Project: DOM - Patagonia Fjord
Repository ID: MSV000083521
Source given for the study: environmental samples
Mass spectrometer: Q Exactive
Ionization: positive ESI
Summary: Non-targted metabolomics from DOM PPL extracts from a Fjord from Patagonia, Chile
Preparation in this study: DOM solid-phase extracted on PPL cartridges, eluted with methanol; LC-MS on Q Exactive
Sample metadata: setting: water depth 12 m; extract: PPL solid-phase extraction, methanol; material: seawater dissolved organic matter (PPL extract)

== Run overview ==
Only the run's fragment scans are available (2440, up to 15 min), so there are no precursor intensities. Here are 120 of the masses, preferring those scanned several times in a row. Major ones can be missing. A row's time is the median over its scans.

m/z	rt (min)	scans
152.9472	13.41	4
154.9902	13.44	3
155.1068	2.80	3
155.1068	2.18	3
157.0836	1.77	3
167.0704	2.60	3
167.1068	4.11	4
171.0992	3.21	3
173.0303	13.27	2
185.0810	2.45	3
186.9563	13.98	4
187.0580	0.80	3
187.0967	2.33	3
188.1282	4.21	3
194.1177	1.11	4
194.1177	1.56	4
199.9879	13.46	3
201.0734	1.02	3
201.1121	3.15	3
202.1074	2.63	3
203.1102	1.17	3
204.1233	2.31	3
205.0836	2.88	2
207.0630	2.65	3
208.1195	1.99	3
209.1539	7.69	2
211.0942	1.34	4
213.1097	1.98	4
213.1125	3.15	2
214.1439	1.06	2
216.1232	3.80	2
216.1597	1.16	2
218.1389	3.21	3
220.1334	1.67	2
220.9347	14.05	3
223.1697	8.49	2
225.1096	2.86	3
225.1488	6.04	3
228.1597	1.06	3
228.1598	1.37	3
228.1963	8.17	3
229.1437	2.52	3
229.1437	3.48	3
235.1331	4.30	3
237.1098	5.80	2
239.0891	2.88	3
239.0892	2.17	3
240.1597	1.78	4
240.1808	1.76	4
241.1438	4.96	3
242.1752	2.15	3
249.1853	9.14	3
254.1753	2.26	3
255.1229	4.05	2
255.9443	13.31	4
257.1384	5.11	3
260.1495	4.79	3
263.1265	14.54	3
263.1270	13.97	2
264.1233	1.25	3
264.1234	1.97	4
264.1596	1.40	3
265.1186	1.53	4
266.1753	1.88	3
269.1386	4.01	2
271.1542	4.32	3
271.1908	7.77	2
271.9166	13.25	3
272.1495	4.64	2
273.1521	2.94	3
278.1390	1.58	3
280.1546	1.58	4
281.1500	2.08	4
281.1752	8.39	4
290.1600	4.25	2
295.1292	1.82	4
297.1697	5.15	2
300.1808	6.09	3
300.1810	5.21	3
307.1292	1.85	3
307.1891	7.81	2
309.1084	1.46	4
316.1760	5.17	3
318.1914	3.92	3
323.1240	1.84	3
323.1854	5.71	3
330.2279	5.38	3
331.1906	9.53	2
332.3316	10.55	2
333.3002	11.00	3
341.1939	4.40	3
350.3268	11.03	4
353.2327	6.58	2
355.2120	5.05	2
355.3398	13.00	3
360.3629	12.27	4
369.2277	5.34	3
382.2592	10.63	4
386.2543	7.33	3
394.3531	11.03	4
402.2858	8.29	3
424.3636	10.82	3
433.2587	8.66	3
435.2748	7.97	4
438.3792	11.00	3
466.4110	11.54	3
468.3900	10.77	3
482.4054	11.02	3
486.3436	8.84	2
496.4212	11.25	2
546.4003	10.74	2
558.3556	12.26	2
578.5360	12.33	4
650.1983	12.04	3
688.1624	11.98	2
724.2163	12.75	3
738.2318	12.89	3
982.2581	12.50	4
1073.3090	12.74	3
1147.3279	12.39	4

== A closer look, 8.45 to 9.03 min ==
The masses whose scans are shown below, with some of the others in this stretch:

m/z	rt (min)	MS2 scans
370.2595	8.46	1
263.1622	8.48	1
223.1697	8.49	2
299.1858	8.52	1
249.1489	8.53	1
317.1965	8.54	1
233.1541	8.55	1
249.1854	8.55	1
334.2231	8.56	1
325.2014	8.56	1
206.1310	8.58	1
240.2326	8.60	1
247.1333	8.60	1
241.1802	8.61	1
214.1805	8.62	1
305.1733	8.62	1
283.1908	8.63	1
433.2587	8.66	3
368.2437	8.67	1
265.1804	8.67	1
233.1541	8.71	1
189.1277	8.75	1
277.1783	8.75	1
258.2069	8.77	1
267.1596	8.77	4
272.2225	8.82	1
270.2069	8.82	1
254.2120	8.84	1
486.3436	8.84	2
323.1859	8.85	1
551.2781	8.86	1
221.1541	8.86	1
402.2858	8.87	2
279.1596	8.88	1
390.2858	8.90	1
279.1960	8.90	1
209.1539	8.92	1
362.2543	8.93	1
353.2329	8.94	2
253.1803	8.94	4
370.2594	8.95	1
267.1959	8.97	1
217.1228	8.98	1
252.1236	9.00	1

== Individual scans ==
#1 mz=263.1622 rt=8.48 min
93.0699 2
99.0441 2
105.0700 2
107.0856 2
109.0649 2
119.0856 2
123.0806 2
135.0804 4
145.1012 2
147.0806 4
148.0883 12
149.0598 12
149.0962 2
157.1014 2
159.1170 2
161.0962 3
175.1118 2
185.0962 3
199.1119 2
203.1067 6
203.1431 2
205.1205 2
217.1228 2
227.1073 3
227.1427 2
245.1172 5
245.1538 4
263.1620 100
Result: Composition C14H24NaO3+; not identified further. Another ion of the same compound would help confirm this.

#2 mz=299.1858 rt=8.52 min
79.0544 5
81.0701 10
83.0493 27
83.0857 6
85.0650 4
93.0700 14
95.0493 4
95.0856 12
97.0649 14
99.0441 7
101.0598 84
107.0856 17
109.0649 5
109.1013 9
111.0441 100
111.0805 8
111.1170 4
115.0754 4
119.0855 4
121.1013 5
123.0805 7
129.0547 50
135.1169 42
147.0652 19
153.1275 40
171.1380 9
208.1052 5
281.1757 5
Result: Composition C16H27O5+; not identified further. Estimated probability 1.00.
Assigned peaks:
- 79.0544 C6H7+
- 81.0701 C6H9+
- 83.0493 C5H7O+
- 83.0857 C6H11+
- 85.0650 C5H9O+
- 93.0700 C7H9+
- 95.0493 C6H7O+
- 95.0856 C7H11+
- 97.0649 C6H9O+
- 99.0441 C5H7O2+
- 101.0598 C5H9O2+
- 107.0856 C8H11+
- 109.0649 C7H9O+
- 109.1013 C8H13+
- 111.0441 C6H7O2+
- 111.0805 C7H11O+
- 129.0547 C6H9O3+
- 135.1169 C10H15+
- 147.0652 C6H11O4+
- 153.1275 C10H17O+
- 171.1380 C10H19O2+
- 281.1757 C16H25O4+

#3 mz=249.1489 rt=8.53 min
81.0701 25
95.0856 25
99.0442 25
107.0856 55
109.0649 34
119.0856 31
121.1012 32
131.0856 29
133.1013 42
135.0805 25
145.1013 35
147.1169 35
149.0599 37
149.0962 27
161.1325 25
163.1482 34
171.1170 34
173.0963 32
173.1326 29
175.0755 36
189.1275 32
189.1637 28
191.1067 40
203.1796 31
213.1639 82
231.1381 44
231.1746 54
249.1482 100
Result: Composition C15H21O3+; not identified further. Estimated probability 0.94.
Assigned peaks:
- 81.0701 C6H9+
- 95.0856 C7H11+
- 99.0442 C5H7O2+
- 107.0856 C8H11+
- 109.0649 C7H9O+
- 119.0856 C9H11+
- 131.0856 C10H11+
- 147.1169 C11H15+
- 149.0599 C9H9O2+
- 161.1325 C12H17+
- 163.1482 C12H19+
- 171.1170 C13H15+
- 173.0963 C12H13O+
- 173.1326 C13H17+
- 175.0755 C11H11O2+
- 189.1275 C13H17O+
- 191.1067 C12H15O2+
- 231.1381 C15H19O2+
- 249.1482 C15H21O3+ (precursor)

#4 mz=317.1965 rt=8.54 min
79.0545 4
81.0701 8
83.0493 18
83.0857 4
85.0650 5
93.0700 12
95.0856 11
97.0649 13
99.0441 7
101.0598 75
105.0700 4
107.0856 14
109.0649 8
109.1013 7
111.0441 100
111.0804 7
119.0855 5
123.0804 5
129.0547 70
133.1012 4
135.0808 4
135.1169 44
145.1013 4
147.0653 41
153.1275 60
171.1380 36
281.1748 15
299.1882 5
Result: Likely formula C16H28O6 ([M+H]+, ion C16H29O6+). Estimated probability 0.95.
Assigned peaks:
- 79.0545 C6H7+
- 81.0701 C6H9+
- 83.0493 C5H7O+
- 83.0857 C6H11+
- 85.0650 C5H9O+
- 93.0700 C7H9+
- 95.0856 C7H11+
- 97.0649 C6H9O+
- 99.0441 C5H7O2+
- 101.0598 C5H9O2+
- 107.0856 C8H11+
- 109.0649 C7H9O+
- 109.1013 C8H13+
- 111.0441 C6H7O2+
- 111.0804 C7H11O+
- 119.0855 C9H11+
- 129.0547 C6H9O3+
- 135.1169 C10H15+
- 147.0653 C6H11O4+
- 153.1275 C10H17O+
- 171.1380 C10H19O2+
- 281.1748 C16H25O4+

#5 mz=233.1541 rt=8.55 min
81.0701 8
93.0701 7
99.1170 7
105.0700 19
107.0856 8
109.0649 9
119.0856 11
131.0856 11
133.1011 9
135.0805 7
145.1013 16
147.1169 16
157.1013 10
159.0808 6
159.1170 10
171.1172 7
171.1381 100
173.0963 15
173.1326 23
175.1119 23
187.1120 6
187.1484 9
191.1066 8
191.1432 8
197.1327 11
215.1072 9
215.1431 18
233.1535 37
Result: Composition C15H21O2+; not identified further. Estimated probability 1.00.
Assigned peaks:
- 81.0701 C6H9+
- 93.0701 C7H9+
- 99.1170 C7H15+
- 105.0700 C8H9+
- 107.0856 C8H11+
- 109.0649 C7H9O+
- 119.0856 C9H11+
- 131.0856 C10H11+
- 147.1169 C11H15+
- 157.1013 C12H13+
- 159.0808 C11H11O+
- 159.1170 C12H15+
- 171.1172 C13H15+
- 173.0963 C12H13O+
- 173.1326 C13H17+
- 175.1119 C12H15O+
- 187.1120 C13H15O+
- 187.1484 C14H19+
- 191.1066 C12H15O2+
- 191.1432 C13H19O+
- 197.1327 C15H17+
- 215.1431 C15H19O+
- 233.1535 C15H21O2+ (precursor)

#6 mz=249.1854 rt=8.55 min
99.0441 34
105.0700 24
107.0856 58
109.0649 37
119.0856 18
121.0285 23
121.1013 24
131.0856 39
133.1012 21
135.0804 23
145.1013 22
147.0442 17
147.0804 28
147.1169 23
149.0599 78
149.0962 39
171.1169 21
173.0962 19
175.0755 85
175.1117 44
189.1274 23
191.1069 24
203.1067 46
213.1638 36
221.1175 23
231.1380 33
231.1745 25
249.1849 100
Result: Composition C16H25O2+; not identified further. Estimated probability 0.99.
Assigned peaks:
- 99.0441 C5H7O2+
- 105.0700 C8H9+
- 107.0856 C8H11+
- 109.0649 C7H9O+
- 119.0856 C9H11+
- 121.0285 C7H5O2+
- 131.0856 C10H11+
- 147.0804 C10H11O+
- 147.1169 C11H15+
- 149.0599 C9H9O2+
- 171.1169 C13H15+
- 175.1117 C12H15O+
- 189.1274 C13H17O+
- 191.1069 C12H15O2+
- 213.1638 C16H21+
- 231.1745 C16H23O+
- 249.1849 C16H25O2+ (precursor)

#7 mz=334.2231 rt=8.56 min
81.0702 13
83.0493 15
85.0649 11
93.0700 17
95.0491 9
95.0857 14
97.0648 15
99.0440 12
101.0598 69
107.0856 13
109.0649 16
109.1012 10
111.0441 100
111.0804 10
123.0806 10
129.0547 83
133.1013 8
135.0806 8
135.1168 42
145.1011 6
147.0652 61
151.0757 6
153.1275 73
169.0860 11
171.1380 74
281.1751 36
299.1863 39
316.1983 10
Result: Comes out with scan 4, and together they fit one molecule, C16H28O6, as [M+H]+ there and [M+NH4]+ here. That would make the ion C16H32NO6+.
Structure candidates for C16H28O6 [M+NH4]+, most likely first:
- O=C(O)CCCCCCCCCOC(=O)CCCCC(=O)O (in silico): 17%
- something else: 83%
Assigned peaks:
- 81.0702 C6H9+
- 83.0493 C5H7O+
- 85.0649 C5H9O+
- 93.0700 C7H9+
- 95.0491 C6H7O+
- 95.0857 C7H11+
- 97.0648 C6H9O+
- 99.0440 C5H7O2+
- 101.0598 C5H9O2+
- 107.0856 C8H11+
- 109.0649 C7H9O+
- 109.1012 C8H13+
- 111.0441 C6H7O2+
- 111.0804 C7H11O+
- 129.0547 C6H9O3+
- 135.1168 C10H15+
- 147.0652 C6H11O4+
- 151.0757 C9H11O2+
- 153.1275 C10H17O+
- 169.0860 C9H13O3+
- 171.1380 C10H19O2+
- 281.1751 C16H25O4+
- 299.1863 C16H27O5+

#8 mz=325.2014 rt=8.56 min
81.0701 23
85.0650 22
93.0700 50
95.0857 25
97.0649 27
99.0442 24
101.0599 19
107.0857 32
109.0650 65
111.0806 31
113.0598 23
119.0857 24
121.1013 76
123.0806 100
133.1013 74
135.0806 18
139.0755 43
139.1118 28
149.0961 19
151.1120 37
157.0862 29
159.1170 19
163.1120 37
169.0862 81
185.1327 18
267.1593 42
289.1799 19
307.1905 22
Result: Composition C18H29O5+; not identified further. Estimated probability 0.99.
Assigned peaks:
- 81.0701 C6H9+
- 85.0650 C5H9O+
- 93.0700 C7H9+
- 95.0857 C7H11+
- 97.0649 C6H9O+
- 99.0442 C5H7O2+
- 101.0599 C5H9O2+
- 107.0857 C8H11+
- 109.0650 C7H9O+
- 111.0806 C7H11O+
- 113.0598 C6H9O2+
- 119.0857 C9H11+
- 139.0755 C8H11O2+
- 139.1118 C9H15O+
- 151.1120 C10H15O+
- 157.0862 C8H13O3+
- 159.1170 C12H15+
- 163.1120 C11H15O+
- 169.0862 C9H13O3+
- 267.1593 C15H23O4+
- 289.1799 C18H25O3+
- 307.1905 C18H27O4+

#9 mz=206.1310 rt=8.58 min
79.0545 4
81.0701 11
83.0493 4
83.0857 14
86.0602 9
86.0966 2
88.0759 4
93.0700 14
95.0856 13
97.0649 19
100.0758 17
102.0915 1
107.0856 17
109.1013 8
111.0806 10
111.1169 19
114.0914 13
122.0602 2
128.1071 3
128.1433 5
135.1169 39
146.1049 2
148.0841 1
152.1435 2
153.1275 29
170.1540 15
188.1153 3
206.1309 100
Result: Best ion formula, uncertain: C10H21ClNO+. Estimated probability 0.80.
Assigned peaks:
- 79.0545 C6H7+
- 81.0701 C6H9+
- 83.0493 C5H7O+
- 83.0857 C6H11+
- 86.0602 C4H8NO+
- 86.0966 C5H12N+
- 88.0759 C4H10NO+
- 93.0700 C7H9+
- 95.0856 C7H11+
- 97.0649 C6H9O+
- 100.0758 C5H10NO+
- 107.0856 C8H11+
- 109.1013 C8H13+
- 111.0806 C7H11O+
- 111.1169 C8H15+
- 114.0914 C6H12NO+
- 128.1071 C7H14NO+
- 128.1433 C8H18N+
- 152.1435 C10H18N+
- 170.1540 C10H20NO+
- 206.1309 C10H21ClNO+ (precursor)

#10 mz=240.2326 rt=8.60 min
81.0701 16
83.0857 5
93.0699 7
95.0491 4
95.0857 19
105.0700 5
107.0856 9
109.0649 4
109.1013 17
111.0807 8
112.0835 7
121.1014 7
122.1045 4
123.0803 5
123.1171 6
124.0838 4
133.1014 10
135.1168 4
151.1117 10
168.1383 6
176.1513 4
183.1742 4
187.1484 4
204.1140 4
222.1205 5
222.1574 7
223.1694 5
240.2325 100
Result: Composition C15H30NO+; not identified further. Estimated probability 0.96.
Assigned peaks:
- 81.0701 C6H9+
- 83.0857 C6H11+
- 93.0699 C7H9+
- 95.0491 C6H7O+
- 95.0857 C7H11+
- 105.0700 C8H9+
- 107.0856 C8H11+
- 109.0649 C7H9O+
- 109.1013 C8H13+
- 111.0807 C7H11O+
- 123.1171 C9H15+
- 168.1383 C10H18NO+
- 183.1742 C12H23O+
- 240.2325 C15H30NO+ (precursor)

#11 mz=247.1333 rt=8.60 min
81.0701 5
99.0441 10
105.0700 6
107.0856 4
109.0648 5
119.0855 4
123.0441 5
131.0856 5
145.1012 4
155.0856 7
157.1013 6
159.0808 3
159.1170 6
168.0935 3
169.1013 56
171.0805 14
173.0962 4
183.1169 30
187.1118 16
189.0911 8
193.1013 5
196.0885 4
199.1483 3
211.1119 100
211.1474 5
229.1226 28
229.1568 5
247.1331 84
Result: Composition C15H19O3+; not identified further. Estimated probability 1.00.
Assigned peaks:
- 81.0701 C6H9+
- 99.0441 C5H7O2+
- 105.0700 C8H9+
- 107.0856 C8H11+
- 109.0648 C7H9O+
- 123.0441 C7H7O2+
- 131.0856 C10H11+
- 155.0856 C12H11+
- 157.1013 C12H13+
- 159.1170 C12H15+
- 169.1013 C13H13+
- 171.0805 C12H11O+
- 173.0962 C12H13O+
- 183.1169 C14H15+
- 187.1118 C13H15O+
- 189.0911 C12H13O2+
- 193.1013 C15H13+
- 211.1119 C15H15O+
- 229.1226 C15H17O2+
- 247.1331 C15H19O3+ (precursor)

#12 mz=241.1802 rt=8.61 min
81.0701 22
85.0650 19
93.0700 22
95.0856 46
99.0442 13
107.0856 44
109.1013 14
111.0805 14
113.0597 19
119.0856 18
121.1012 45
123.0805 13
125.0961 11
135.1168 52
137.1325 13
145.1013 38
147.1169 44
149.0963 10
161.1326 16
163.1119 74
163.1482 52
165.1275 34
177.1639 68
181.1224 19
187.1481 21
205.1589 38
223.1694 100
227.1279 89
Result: Likely formula C14H24O3 ([M+H]+, ion C14H25O3+). Estimated probability 0.71.
Assigned peaks:
- 81.0701 C6H9+
- 85.0650 C5H9O+
- 93.0700 C7H9+
- 95.0856 C7H11+
- 99.0442 C5H7O2+
- 107.0856 C8H11+
- 109.1013 C8H13+
- 111.0805 C7H11O+
- 113.0597 C6H9O2+
- 119.0856 C9H11+
- 125.0961 C8H13O+
- 135.1168 C10H15+
- 137.1325 C10H17+
- 147.1169 C11H15+
- 161.1326 C12H17+
- 163.1119 C11H15O+
- 163.1482 C12H19+
- 165.1275 C11H17O+
- 177.1639 C13H21+
- 181.1224 C11H17O2+
- 187.1481 C14H19+
- 205.1589 C14H21O+
- 223.1694 C14H23O2+

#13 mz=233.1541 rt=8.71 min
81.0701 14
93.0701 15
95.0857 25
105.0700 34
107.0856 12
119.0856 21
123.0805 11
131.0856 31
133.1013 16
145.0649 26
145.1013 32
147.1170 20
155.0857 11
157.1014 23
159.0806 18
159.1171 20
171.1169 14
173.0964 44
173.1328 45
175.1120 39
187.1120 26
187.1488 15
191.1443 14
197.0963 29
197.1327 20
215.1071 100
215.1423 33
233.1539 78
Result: Composition C15H21O2+; not identified further. Estimated probability 1.00.
Assigned peaks:
- 81.0701 C6H9+
- 93.0701 C7H9+
- 95.0857 C7H11+
- 105.0700 C8H9+
- 107.0856 C8H11+
- 119.0856 C9H11+
- 131.0856 C10H11+
- 145.0649 C10H9O+
- 147.1170 C11H15+
- 155.0857 C12H11+
- 157.1014 C12H13+
- 159.0806 C11H11O+
- 159.1171 C12H15+
- 171.1169 C13H15+
- 173.0964 C12H13O+
- 173.1328 C13H17+
- 175.1120 C12H15O+
- 187.1120 C13H15O+
- 187.1488 C14H19+
- 197.1327 C15H17+
- 215.1423 C15H19O+
- 233.1539 C15H21O2+ (precursor)

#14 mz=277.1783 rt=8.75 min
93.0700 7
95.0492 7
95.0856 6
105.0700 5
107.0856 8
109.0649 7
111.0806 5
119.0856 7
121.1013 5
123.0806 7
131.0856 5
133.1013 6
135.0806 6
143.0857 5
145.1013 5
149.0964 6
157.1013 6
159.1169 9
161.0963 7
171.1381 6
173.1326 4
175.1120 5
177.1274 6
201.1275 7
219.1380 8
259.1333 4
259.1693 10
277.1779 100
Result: Best ion formula, uncertain: C15H26NaO3+. Another ion of the same compound would help confirm this. Estimated probability 0.73.
Assigned peaks:
- 93.0700 C7H9+
- 95.0492 C6H7O+
- 95.0856 C7H11+
- 105.0700 C8H9+
- 107.0856 C8H11+
- 109.0649 C7H9O+
- 111.0806 C7H11O+
- 119.0856 C9H11+
- 131.0856 C10H11+
- 143.0857 C11H11+
- 157.1013 C12H13+
- 159.1169 C12H15+
- 171.1381 C10H19O2+
- 173.1326 C13H17+
- 175.1120 C12H15O+
- 177.1274 C12H17O+
- 277.1779 C15H26NaO3+ (precursor)

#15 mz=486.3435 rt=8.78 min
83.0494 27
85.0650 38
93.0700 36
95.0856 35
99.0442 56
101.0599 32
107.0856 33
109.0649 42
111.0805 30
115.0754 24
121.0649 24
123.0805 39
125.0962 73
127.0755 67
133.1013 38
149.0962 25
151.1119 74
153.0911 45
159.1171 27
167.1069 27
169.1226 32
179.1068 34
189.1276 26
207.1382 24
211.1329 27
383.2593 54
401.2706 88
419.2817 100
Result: Likely formula C26H44O7 ([M+NH4]+, ion C26H48NO7+). Estimated probability 0.93.
Assigned peaks:
- 83.0494 C5H7O+
- 85.0650 C5H9O+
- 93.0700 C7H9+
- 95.0856 C7H11+
- 99.0442 C5H7O2+
- 101.0599 C5H9O2+
- 107.0856 C8H11+
- 109.0649 C7H9O+
- 111.0805 C7H11O+
- 115.0754 C6H11O2+
- 121.0649 C8H9O+
- 125.0962 C8H13O+
- 127.0755 C7H11O2+
- 151.1119 C10H15O+
- 153.0911 C9H13O2+
- 159.1171 C12H15+
- 167.1069 C10H15O2+
- 169.1226 C10H17O2+
- 179.1068 C11H15O2+
- 189.1276 C13H17O+
- 207.1382 C13H19O2+
- 211.1329 C12H19O3+
- 383.2593 C25H35O3+

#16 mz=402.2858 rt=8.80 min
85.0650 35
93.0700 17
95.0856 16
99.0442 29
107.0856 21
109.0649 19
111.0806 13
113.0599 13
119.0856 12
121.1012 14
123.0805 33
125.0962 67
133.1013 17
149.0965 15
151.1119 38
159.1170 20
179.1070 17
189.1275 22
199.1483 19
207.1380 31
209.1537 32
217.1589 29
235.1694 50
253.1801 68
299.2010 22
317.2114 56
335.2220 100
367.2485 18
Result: Likely formula C21H36O6 ([M+NH4]+, ion C21H40NO6+). Estimated probability 0.90.
Assigned peaks:
- 85.0650 C5H9O+
- 93.0700 C7H9+
- 95.0856 C7H11+
- 99.0442 C5H7O2+
- 107.0856 C8H11+
- 109.0649 C7H9O+
- 111.0806 C7H11O+
- 113.0599 C6H9O2+
- 119.0856 C9H11+
- 125.0962 C8H13O+
- 151.1119 C10H15O+
- 159.1170 C12H15+
- 179.1070 C11H15O2+
- 189.1275 C13H17O+
- 199.1483 C15H19+
- 207.1380 C13H19O2+
- 209.1537 C13H21O2+
- 217.1589 C15H21O+
- 253.1801 C15H25O3+
- 299.2010 C20H27O2+
- 317.2114 C20H29O3+
- 335.2220 C20H31O4+
- 367.2485 C21H35O5+

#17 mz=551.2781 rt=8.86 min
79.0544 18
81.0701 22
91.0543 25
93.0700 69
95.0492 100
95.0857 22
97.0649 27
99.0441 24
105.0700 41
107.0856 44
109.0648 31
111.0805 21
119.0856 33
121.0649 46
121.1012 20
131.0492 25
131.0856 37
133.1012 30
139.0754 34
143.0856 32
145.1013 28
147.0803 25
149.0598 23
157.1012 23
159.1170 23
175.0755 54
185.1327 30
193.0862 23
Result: Low-mass fragments fit 159.1170 C12H15+, 157.1012 C12H13+, 143.0856 C11H11+, 131.0856 C10H11+, 121.0649 C8H9O+, 119.0856 C9H11+, 111.0805 C7H11O+, 109.0648 C7H9O+, 107.0856 C8H11+, 105.0700 C8H9+, 99.0441 C5H7O2+, 97.0649 C6H9O+, 95.0857 C7H11+, 95.0492 C6H7O+, 93.0700 C7H9+, 91.0543 C7H7+, 81.0701 C6H9+, 79.0544 C6H7+. Ranked ion formulas (unconfirmed): C36H39O5+ 0.14. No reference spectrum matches. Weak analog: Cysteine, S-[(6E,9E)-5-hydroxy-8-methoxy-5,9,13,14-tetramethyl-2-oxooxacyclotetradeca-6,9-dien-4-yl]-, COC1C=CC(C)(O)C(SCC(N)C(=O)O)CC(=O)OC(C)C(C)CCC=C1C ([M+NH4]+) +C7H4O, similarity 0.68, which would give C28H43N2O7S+.

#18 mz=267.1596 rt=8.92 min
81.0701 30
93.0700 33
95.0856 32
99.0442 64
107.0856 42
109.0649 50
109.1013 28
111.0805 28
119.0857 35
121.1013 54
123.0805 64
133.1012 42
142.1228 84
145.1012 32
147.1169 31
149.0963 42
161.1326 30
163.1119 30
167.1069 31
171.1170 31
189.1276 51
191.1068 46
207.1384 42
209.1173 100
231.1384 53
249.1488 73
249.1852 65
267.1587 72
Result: Likely Dihydroartemisinin, CC1CCC2C(C)C(O)OC3OC4(C)CCC1C32OO4 (C15H24O5, [M+H-H2O]+). Estimated probability 0.77.
Structure candidates, most likely first:
- Dihydroartemisinin, CC1CCC2C(C)C(O)OC3OC4(C)CCC1C32OO4 as [M+H-H2O]+: 77%
- CC1=COC2OC3(C)CCC4C(C)CCC1C24OO3 as [M+H]+: 8%
- CC1CCC2C(C)(O)COC3OC4(C)CCC1C32OO4 as [M+H-H2O]+: 4%
- CC1C2CCCC3CCC4(C)OOC32C(O4)OC1(C)O as [M+H-H2O]+: 3%
- something else: 8%
Assigned peaks:
- 81.0701 C6H9+
- 93.0700 C7H9+
- 95.0856 C7H11+
- 99.0442 C5H7O2+
- 107.0856 C8H11+
- 109.0649 C7H9O+
- 109.1013 C8H13+
- 111.0805 C7H11O+
- 119.0857 C9H11+
- 147.1169 C11H15+
- 161.1326 C12H17+
- 163.1119 C11H15O+
- 167.1069 C10H15O2+
- 171.1170 C13H15+
- 189.1276 C13H17O+
- 191.1068 C12H15O2+
- 207.1384 C13H19O2+
- 209.1173 C12H17O3+
- 231.1384 C15H19O2+
- 249.1488 C15H21O3+
- 267.1587 C15H23O4+ (precursor)

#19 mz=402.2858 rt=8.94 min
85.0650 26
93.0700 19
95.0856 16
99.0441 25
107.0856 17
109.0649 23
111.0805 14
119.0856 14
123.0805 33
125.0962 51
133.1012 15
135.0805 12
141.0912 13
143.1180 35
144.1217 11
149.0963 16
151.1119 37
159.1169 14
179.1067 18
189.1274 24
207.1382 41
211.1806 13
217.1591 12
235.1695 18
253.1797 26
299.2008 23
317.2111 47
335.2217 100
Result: Likely formula C21H36O6 ([M+NH4]+, ion C21H40NO6+). Estimated probability 0.89.
Assigned peaks:
- 85.0650 C5H9O+
- 93.0700 C7H9+
- 95.0856 C7H11+
- 99.0441 C5H7O2+
- 107.0856 C8H11+
- 109.0649 C7H9O+
- 111.0805 C7H11O+
- 119.0856 C9H11+
- 125.0962 C8H13O+
- 141.0912 C8H13O2+
- 151.1119 C10H15O+
- 159.1169 C12H15+
- 179.1067 C11H15O2+
- 189.1274 C13H17O+
- 207.1382 C13H19O2+
- 217.1591 C15H21O+
- 253.1797 C15H25O3+
- 299.2008 C20H27O2+
- 317.2111 C20H29O3+
- 335.2217 C20H31O4+

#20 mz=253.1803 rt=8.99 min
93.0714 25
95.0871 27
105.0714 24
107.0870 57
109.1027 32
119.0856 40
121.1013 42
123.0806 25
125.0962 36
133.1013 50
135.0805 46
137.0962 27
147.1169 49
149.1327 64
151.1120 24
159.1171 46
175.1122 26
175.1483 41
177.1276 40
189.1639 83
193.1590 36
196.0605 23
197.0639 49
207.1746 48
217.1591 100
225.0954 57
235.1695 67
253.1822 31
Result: Composition C15H25O3+; not identified further. Estimated probability 1.00.
Assigned peaks:
- 119.0856 C9H11+
- 125.0962 C8H13O+
- 137.0962 C9H13O+
- 147.1169 C11H15+
- 149.1327 C11H17+
- 151.1120 C10H15O+
- 159.1171 C12H15+
- 175.1122 C12H15O+
- 175.1483 C13H19+
- 177.1276 C12H17O+
- 189.1639 C14H21+
- 193.1590 C13H21O+
- 207.1746 C14H23O+
- 217.1591 C15H21O+
- 235.1695 C15H23O2+
- 253.1822 C15H25O3+ (precursor)

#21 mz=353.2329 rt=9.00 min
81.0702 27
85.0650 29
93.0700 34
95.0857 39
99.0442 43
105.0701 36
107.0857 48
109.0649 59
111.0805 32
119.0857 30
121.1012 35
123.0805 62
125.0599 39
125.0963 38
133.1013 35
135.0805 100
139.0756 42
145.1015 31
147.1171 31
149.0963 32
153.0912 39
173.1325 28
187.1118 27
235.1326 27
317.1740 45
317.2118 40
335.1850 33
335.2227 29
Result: Composition C20H33O5+; not identified further. Estimated probability 1.00.
Assigned peaks:
- 81.0702 C6H9+
- 85.0650 C5H9O+
- 93.0700 C7H9+
- 95.0857 C7H11+
- 99.0442 C5H7O2+
- 105.0701 C8H9+
- 107.0857 C8H11+
- 109.0649 C7H9O+
- 111.0805 C7H11O+
- 119.0857 C9H11+
- 125.0599 C7H9O2+
- 125.0963 C8H13O+
- 139.0756 C8H11O2+
- 147.1171 C11H15+
- 153.0912 C9H13O2+
- 173.1325 C13H17+
- 187.1118 C13H15O+
- 235.1326 C14H19O3+
- 317.2118 C20H29O3+
- 335.2227 C20H31O4+

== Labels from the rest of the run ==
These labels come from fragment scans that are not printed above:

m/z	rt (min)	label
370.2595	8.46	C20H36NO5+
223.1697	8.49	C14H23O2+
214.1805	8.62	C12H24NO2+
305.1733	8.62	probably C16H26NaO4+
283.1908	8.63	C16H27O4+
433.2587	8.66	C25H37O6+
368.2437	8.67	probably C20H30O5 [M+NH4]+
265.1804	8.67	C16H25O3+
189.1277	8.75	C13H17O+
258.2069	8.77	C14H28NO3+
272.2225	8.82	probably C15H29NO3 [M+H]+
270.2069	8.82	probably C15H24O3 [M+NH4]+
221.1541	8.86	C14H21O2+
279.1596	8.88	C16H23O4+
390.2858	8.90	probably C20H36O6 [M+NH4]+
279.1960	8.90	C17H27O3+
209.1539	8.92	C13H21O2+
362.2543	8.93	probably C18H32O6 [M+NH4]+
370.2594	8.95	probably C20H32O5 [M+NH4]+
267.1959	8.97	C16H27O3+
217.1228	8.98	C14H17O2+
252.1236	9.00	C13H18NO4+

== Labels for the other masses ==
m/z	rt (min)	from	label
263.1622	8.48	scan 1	probably C14H24NaO3+
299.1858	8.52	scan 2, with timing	probably [M+H-H2O]+ of the molecule that gives 317.1965 (C16H28O6)
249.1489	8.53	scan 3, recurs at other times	C15H21O3+ (perhaps background, or a peak's tail)
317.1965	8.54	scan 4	probably C16H28O6 [M+H]+
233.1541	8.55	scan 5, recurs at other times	C15H21O2+ (perhaps background, or a peak's tail)
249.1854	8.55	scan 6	C16H25O2+
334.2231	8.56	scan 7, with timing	probably [M+NH4]+ of the molecule that gives 317.1965 (C16H28O6)
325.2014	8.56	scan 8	C18H29O5+
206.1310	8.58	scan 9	tentatively C10H21ClNO+
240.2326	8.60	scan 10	C15H30NO+
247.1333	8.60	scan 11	C15H19O3+
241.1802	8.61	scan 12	probably C14H24O3 [M+H]+
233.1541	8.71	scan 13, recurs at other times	C15H21O2+ (perhaps background, or a peak's tail)
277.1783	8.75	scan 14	tentatively C15H26NaO3+
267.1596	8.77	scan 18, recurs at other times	likely Dihydroartemisinin, C15H24O5 [M+H-H2O]+ (perhaps background, or a peak's tail)
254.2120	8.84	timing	probably [M+H-H2O]+ of the molecule that gives 272.2225 (C15H29NO3)
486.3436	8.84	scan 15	probably C26H44O7 [M+NH4]+
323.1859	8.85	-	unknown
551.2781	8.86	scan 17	unknown
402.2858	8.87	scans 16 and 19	probably C21H36O6 [M+NH4]+
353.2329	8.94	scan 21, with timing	probably [M+H]+ of the molecule that gives 370.2594 (C20H32O5)
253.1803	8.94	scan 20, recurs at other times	C15H25O3+ (perhaps background, or a peak's tail)

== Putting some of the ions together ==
- At 8.54 min, 3 masses probably come from one molecule, C16H28O6: 317.1965 [M+H]+, 334.2231 [M+NH4]+ and 299.1858 [M+H-H2O]+.
- At 8.82 min, 2 masses probably come from one molecule, C15H29NO3: 272.2225 [M+H]+ and 254.2120 [M+H-H2O]+.
- At 8.95 min, 2 masses probably come from one molecule, C20H32O5: 370.2594 [M+NH4]+ and 353.2329 [M+H]+.